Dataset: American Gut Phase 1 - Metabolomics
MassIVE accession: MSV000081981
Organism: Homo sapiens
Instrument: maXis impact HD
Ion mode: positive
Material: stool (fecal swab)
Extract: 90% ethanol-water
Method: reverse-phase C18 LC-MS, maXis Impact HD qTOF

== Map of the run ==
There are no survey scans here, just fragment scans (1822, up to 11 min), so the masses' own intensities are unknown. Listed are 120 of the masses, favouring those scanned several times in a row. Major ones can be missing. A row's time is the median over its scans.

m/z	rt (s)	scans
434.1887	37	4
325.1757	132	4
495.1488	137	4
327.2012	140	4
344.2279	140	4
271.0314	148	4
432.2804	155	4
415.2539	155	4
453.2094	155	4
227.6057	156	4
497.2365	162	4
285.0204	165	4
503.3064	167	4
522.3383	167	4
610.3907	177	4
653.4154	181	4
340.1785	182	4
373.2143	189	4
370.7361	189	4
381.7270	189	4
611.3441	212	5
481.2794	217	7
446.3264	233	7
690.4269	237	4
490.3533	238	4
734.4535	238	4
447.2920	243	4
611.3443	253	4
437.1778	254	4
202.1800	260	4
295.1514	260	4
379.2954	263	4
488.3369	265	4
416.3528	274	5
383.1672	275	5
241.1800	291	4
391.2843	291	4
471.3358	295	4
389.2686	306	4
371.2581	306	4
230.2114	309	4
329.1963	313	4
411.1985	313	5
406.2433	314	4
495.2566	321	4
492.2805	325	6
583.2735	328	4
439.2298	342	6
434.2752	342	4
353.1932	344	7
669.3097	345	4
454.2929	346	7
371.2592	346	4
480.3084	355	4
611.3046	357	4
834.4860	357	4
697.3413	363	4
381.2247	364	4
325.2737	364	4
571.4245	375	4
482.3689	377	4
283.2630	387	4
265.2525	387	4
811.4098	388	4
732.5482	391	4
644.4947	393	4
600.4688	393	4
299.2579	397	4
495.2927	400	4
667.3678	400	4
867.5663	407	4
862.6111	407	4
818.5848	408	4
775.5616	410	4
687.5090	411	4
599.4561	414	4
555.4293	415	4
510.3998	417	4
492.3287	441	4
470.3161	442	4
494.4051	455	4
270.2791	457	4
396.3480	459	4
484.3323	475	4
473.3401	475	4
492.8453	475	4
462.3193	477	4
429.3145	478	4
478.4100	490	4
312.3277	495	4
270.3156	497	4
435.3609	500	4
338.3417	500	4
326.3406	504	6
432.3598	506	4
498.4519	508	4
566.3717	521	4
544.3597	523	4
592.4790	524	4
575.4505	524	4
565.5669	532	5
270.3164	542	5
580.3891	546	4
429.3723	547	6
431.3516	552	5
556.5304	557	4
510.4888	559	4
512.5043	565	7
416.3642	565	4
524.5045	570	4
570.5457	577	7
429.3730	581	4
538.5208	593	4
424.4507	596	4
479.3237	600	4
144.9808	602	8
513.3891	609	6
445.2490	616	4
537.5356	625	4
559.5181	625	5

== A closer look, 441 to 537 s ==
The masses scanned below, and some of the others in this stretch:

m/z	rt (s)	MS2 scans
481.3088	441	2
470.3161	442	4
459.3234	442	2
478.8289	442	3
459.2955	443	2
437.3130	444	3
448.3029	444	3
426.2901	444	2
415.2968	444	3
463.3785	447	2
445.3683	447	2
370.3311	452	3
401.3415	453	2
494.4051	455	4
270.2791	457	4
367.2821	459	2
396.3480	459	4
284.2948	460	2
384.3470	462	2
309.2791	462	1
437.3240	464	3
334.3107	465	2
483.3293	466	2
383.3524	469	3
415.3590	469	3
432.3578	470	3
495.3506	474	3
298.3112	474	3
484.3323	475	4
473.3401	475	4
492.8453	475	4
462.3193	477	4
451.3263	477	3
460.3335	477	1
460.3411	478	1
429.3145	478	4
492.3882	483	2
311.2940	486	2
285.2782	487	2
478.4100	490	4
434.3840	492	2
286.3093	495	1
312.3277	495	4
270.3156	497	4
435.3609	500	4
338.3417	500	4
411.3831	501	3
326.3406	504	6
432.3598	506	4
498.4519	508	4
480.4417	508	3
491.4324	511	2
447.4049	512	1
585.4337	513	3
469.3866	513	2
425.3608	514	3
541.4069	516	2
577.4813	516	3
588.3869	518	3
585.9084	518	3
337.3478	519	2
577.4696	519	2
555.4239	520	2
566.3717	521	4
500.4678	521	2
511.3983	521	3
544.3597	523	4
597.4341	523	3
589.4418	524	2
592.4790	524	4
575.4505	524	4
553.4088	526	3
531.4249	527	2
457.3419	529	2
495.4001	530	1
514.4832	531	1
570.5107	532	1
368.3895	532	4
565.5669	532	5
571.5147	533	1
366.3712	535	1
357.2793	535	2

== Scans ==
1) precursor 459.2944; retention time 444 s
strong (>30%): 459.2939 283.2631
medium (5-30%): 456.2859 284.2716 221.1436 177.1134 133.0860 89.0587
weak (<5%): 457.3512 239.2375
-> Losses from the precursor: C6H8O6 to 283.2631. Tentative composition C24H43O8+. This scan alone may not settle the call. Estimated probability 0.78.

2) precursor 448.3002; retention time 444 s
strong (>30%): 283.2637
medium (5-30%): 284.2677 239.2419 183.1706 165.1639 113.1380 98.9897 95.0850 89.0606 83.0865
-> By mass alone: 165.1639 C12H21+, 95.0850 C7H11+.

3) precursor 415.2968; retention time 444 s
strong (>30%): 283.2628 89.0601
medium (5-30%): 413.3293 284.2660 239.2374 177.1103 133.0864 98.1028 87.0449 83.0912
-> By mass alone: 133.0864 C6H13O3+, 89.0601 C4H9O2+, 87.0449 C4H7O2+.

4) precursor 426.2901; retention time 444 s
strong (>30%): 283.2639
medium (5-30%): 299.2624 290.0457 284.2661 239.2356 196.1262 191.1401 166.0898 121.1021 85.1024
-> Not annotated.

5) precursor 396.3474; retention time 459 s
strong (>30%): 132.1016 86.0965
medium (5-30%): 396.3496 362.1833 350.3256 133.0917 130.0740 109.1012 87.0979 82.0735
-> A weak lead: FA 18:1 amide of leucine, C24H45NO3, [M+H]+. This scan alone may not settle the call. Estimated probability 0.54.

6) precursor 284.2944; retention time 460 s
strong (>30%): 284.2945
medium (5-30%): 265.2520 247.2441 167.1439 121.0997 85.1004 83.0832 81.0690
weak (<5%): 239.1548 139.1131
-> Assigned ions: 85.1004 C6H13+, 81.0690 C6H9+. Tentative composition C18H38NO+.

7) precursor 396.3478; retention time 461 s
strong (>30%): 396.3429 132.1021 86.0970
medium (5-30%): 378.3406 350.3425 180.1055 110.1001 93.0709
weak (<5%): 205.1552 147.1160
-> Losses from the precursor: CH2O2 to 350.3425. A weak lead: FA 18:1 amide of leucine, C24H45NO3, [M+H]+. This scan alone may not settle the call. Estimated probability 0.54.

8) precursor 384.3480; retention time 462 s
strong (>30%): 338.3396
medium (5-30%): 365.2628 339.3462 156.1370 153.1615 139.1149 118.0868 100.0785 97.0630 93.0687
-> Fragments: 338.3396 C22H44NO+, 156.1370 C9H18NO+, 118.0868 C5H12NO2+, 93.0687 C7H9+. [M+H]+ of C23H45NO3; a weak lead is 4-hydroxy-1-octadecylpyrrolidine-2-carboxylic acid, CCCCCCCCCCCCCCCCCCN1CC(O)CC1C(=O)O or something close to it. Estimated probability 0.53.
Structure candidates for C23H45NO3 [M+H]+, most likely first: 4-hydroxy-1-octadecylpyrrolidine-2-carboxylic acid, CCCCCCCCCCCCCCCCCCN1CC(O)CC1C(=O)O: 0.16; other: 0.84

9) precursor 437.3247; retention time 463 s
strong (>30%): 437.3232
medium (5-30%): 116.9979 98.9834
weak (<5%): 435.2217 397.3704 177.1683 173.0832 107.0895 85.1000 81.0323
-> Tentative composition C24H46NaO5+. This ion alone may not settle the call.

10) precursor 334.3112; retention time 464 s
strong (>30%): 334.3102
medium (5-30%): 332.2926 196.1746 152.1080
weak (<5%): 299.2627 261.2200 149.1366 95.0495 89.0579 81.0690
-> Fragment formulas: 261.2200 C18H29O+, 95.0495 C6H7O+, 81.0690 C6H9+. Tentative composition C22H40NO+.

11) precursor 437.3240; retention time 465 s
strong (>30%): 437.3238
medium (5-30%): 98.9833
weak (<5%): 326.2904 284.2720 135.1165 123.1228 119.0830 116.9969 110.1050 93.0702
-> Tentative composition C24H46NaO5+. This ion alone may not settle the call. Estimated probability 0.64.

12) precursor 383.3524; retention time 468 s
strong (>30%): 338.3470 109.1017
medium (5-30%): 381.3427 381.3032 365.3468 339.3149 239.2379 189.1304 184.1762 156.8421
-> Fragments: 239.2379 C16H31O+, 109.1017 C8H13+. Tentative composition C24H47O3+. Estimated probability 0.88.
Structure candidates for C24H46O3 [M+H]+, most likely first: 3-hydroxy-oxacyclopentacosan-2-one, O=C1OCCCCCCCCCCCCCCCCCCCCCCC1O: 0.08; 4-(oxolan-2-yl)butan-2-yl hexadecanoate, CCCCCCCCCCCCCCCC(=O)OC(C)CCC1CCCO1: 0.07; other: 0.85

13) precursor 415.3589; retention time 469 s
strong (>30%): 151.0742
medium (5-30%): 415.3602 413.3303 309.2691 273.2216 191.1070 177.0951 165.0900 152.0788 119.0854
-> Composition C28H47O2+; not identified further. This scan alone may not settle the call. Estimated probability 0.92.
Structure candidates for C28H46O2 [M+H]+, most likely first: CC(=CCCC1(C)CCc2cc(O)c(C)c(C)c2O1)CCCC(C)CCCC(C)C: 0.08; dehydro-gamma-tocopherol, Cc1c(O)cc2c(c1C)OC(C)(CCCC(C)CCCC(C)CCCC(C)C)C=C2: 0.07; CC(=CCCC(C)CCCC1(C)CCc2cc(O)c(C)c(C)c2O1)CCCC(C)C: 0.07; CC(C)=CCCC(C)CCCC(C)CCCC1(C)CCc2cc(O)c(C)c(C)c2O1: 0.07; CC(=CCCC(C)CCCC1(C)CCc2c(C)c(O)cc(C)c2O1)CCCC(C)C: 0.05; other: 0.66

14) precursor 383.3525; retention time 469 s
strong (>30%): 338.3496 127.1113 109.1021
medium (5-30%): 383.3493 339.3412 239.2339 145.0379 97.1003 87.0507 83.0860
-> Fragment formulas: 127.1113 C8H15O+, 97.1003 C7H13+, 83.0860 C6H11+. Tentative composition C24H47O3+.

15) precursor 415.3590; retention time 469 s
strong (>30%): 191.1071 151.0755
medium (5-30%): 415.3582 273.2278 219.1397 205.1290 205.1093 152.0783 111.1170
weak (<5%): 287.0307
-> Composition C28H47O2+; not identified further. This scan alone may not settle the call. Estimated probability 0.93.
Structure candidates for C28H46O2 [M+H]+, most likely first: CC(=CCCC1(C)CCc2cc(O)c(C)c(C)c2O1)CCCC(C)CCCC(C)C: 0.08; dehydro-gamma-tocopherol, Cc1c(O)cc2c(c1C)OC(C)(CCCC(C)CCCC(C)CCCC(C)C)C=C2: 0.07; CC(=CCCC(C)CCCC1(C)CCc2cc(O)c(C)c(C)c2O1)CCCC(C)C: 0.07; CC(C)=CCCC(C)CCCC(C)CCCC1(C)CCc2cc(O)c(C)c(C)c2O1: 0.07; CC(=CCCC(C)CCCC1(C)CCc2c(C)c(O)cc(C)c2O1)CCCC(C)C: 0.05; other: 0.66

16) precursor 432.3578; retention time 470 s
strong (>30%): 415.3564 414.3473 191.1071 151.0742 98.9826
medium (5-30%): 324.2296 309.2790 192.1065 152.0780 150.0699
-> Losses from the precursor: H2O to 414.3473. Tentative composition C26H46N3O2+. This scan alone may not settle the call. Estimated probability 0.76.

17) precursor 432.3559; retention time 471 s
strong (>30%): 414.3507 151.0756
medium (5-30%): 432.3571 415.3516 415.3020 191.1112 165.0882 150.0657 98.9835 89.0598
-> Tentative composition C26H46N3O2+. This scan alone may not settle the call.

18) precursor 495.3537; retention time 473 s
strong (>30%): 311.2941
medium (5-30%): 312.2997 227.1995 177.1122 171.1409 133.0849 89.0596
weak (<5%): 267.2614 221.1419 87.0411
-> Tentative composition C24H52N2O6P+. This scan alone may not settle the call. Estimated probability 0.77.

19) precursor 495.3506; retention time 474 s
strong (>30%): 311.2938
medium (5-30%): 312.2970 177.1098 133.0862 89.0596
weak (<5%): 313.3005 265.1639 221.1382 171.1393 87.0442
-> By mass alone: 133.0862 C6H13O3+, 89.0596 C4H9O2+.

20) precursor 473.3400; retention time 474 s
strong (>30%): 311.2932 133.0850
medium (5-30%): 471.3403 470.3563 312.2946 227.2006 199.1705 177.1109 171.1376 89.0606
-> [M+Na]+ of C31H46O2; a weak lead is Phylloquinone, CC(=CCC1=C(C)C(=O)c2ccccc2C1=O)CCCC(C)CCCC(C)CCCC(C)C or something close to it. This scan alone may not settle the call. Estimated probability 0.52.

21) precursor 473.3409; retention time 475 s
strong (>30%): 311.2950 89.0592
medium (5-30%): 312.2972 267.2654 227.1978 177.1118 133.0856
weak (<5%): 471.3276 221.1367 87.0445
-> [M+Na]+ of C31H46O2; a weak lead is Phylloquinone, CC(=CCC1=C(C)C(=O)c2ccccc2C1=O)CCCC(C)CCCC(C)CCCC(C)C or something close to it. This scan alone may not settle the call. Estimated probability 0.50.

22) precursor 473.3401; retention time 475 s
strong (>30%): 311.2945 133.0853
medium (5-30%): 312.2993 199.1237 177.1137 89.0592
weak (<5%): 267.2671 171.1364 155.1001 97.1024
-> [M+Na]+ of C31H46O2; a weak lead is Phylloquinone, CC(=CCC1=C(C)C(=O)c2ccccc2C1=O)CCCC(C)CCCC(C)CCCC(C)C or something close to it. This scan alone may not settle the call. Estimated probability 0.53.

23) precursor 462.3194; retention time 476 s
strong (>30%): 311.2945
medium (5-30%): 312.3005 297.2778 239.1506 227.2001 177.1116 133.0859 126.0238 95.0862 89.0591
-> Tentative composition C27H44NO5+. This scan alone may not settle the call. Estimated probability 0.80.
Structure candidates for C27H40O5 [M+NH4]+, most likely first: Nummularogenin, CC1CCC2(OC1)OC1CC3C4CCC5CC(O)C(=O)CC5(C)C4CC(=O)C3(C)C1C2C: 0.07; CC1CCC2(OC1)OC1CC3C4CCC5CC(O)CCC5(C)C4C(=O)C(=O)C3(C)C1C2C: 0.06; Kammogenin, CC1CCC2(OC1)OC1CC3C4CC=C5CC(O)C(O)CC5(C)C4CC(=O)C3(C)C1C2C: 0.05; CC1COC2(OC3CC4C5CCC6CC(O)CCC6(C)C5CC(=O)C4(C)C3C2C)C(=O)C1: 0.03; other: 0.79

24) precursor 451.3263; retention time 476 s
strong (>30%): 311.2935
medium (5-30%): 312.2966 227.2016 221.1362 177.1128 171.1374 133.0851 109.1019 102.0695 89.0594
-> By mass alone: 109.1019 C8H13+, 89.0594 C4H9O2+. Candidate ion formulas, none certain: C23H47O8+ 0.45.

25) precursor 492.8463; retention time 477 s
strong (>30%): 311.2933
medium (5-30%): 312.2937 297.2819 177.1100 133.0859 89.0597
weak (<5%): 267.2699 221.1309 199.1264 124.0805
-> By mass alone: 133.0859 C6H13O3+, 89.0597 C4H9O2+.

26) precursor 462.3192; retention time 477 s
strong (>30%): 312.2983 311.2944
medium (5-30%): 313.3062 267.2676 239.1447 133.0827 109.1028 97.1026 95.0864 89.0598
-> Tentative composition C27H44NO5+. This scan alone may not settle the call. Estimated probability 0.81.
Structure candidates for C27H40O5 [M+NH4]+, most likely first: Nummularogenin, CC1CCC2(OC1)OC1CC3C4CCC5CC(O)C(=O)CC5(C)C4CC(=O)C3(C)C1C2C: 0.07; CC1CCC2(OC1)OC1CC3C4CCC5CC(O)CCC5(C)C4C(=O)C(=O)C3(C)C1C2C: 0.06; Kammogenin, CC1CCC2(OC1)OC1CC3C4CC=C5CC(O)C(O)CC5(C)C4CC(=O)C3(C)C1C2C: 0.05; CC1COC2(OC3CC4C5CCC6CC(O)CCC6(C)C5CC(=O)C4(C)C3C2C)C(=O)C1: 0.03; other: 0.79

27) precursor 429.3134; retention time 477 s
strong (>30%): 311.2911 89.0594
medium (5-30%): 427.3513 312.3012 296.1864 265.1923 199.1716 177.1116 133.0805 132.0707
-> Tentative composition C26H41N2O3+. This scan alone may not settle the call. Some main peaks are unassigned, so the spectrum may be mixed.

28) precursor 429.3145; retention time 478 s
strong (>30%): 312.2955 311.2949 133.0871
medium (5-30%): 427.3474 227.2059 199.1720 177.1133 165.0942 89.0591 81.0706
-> By mass alone: 89.0591 C4H9O2+, 81.0706 C6H9+.

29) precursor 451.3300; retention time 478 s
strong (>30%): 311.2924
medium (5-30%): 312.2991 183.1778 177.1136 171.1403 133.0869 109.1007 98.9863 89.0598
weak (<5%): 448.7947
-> By mass alone: 109.1007 C8H13+, 89.0598 C4H9O2+.

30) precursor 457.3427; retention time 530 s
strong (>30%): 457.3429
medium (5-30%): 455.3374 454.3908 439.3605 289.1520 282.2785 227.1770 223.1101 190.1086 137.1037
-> Tentative composition C28H45N2O3+. This scan alone may not settle the call.

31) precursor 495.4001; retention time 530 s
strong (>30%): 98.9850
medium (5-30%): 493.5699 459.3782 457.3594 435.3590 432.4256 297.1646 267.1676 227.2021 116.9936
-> Tentative composition C26H57NO5P+. The selected precursor is its M+1 isotope peak. Estimated probability 0.68.

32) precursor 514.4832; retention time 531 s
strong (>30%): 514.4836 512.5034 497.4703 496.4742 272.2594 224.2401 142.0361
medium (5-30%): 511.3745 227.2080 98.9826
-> Fragment formulas: 496.4742 C31H62NO3+, 272.2594 C16H34NO2+. Likely formula C31H63NO4 ([M+H]+, ion C31H64NO4+). Some main peaks are unassigned, so the spectrum may be mixed.

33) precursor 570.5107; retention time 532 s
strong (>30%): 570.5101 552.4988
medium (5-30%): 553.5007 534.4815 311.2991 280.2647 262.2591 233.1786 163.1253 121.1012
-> Losses from the precursor: H2O to 552.4988. Fragments: 552.4988 C34H66NO4+, 121.1012 C9H13+. A weak lead: Cer 34:1;O4, C34H67NO5, [M+H]+.

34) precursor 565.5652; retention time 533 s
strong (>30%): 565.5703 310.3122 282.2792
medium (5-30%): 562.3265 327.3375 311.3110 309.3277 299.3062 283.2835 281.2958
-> Not annotated.

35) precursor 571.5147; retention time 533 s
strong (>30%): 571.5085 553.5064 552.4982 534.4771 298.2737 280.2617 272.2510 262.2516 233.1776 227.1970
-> No confident match or formula.

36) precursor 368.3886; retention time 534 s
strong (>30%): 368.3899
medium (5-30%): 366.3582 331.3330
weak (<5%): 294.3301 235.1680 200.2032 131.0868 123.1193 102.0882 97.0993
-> Composition C24H50NO+; not identified further. This scan alone may not settle the call.

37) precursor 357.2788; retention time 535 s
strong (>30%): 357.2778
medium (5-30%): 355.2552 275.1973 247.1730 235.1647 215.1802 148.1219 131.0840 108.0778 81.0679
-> Composition C24H37O2+; not identified further. This scan alone may not settle the call.

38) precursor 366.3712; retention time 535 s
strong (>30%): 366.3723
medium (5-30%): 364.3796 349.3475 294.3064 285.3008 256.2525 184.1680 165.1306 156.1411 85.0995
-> Tentative composition C24H48NO+. This scan alone may not settle the call.

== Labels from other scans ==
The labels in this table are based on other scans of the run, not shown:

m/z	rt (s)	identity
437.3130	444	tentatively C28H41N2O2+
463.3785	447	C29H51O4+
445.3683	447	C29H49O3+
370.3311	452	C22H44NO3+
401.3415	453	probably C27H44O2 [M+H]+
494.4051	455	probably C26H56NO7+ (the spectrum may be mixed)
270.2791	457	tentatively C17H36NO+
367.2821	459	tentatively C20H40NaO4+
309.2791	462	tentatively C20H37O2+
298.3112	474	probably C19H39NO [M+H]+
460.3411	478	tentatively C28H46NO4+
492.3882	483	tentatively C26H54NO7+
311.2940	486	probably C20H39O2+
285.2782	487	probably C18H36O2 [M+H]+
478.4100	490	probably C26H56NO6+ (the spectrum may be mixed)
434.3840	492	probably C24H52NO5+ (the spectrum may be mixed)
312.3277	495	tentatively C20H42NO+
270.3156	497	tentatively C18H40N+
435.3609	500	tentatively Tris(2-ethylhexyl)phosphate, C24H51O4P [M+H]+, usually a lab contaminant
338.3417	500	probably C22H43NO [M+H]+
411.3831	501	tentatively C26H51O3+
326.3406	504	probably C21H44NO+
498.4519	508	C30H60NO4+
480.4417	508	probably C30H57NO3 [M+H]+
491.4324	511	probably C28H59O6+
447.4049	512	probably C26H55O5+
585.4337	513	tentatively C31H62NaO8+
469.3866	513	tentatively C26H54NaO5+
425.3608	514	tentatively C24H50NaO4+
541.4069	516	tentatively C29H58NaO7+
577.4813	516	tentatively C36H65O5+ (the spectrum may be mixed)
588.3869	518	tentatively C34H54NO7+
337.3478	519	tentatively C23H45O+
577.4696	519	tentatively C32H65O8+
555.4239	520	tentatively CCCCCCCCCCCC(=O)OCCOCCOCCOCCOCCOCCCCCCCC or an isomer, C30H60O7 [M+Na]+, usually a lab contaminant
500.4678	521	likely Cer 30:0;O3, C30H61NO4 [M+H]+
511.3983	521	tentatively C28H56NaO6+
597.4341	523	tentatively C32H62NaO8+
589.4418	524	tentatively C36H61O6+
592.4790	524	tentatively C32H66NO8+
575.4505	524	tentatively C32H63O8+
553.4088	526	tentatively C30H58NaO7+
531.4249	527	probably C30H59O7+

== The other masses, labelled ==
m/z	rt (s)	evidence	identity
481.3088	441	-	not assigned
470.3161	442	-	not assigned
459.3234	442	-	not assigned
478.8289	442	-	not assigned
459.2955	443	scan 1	tentatively C24H43O8+
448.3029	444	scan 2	not assigned
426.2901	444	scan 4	not assigned
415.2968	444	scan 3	not assigned
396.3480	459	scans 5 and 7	tentatively FA 18:1 amide of leucine, C24H45NO3 [M+H]+
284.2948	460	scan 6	tentatively C18H38NO+
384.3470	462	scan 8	tentatively 4-hydroxy-1-octadecylpyrrolidine-2-carboxylic acid or an isomer, C23H45NO3 [M+H]+
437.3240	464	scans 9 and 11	tentatively C24H46NaO5+
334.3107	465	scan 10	tentatively C22H40NO+
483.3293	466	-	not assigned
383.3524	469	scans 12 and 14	tentatively C24H47O3+
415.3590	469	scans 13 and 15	probably C28H47O2+
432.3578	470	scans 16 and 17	tentatively C26H46N3O2+
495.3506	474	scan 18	tentatively C24H52N2O6P+
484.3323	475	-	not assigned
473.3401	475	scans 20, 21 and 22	tentatively Phylloquinone or an isomer, C31H46O2 [M+Na]+
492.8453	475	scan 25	not assigned
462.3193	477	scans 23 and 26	tentatively C27H44NO5+
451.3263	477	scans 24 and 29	not assigned
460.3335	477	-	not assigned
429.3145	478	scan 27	tentatively C26H41N2O3+ (the spectrum may be mixed)
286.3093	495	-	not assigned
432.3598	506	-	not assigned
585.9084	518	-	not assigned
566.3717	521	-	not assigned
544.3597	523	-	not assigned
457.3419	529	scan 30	tentatively C28H45N2O3+
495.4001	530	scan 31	perhaps an isotope peak of C26H57NO5P+
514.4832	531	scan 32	probably C31H63NO4 [M+H]+ (the spectrum may be mixed)
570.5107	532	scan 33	tentatively Cer 34:1;O4, C34H67NO5 [M+H]+
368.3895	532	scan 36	probably C24H50NO+
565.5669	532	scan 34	not assigned
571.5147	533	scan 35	not assigned
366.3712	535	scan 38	tentatively C24H48NO+
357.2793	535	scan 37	probably C24H37O2+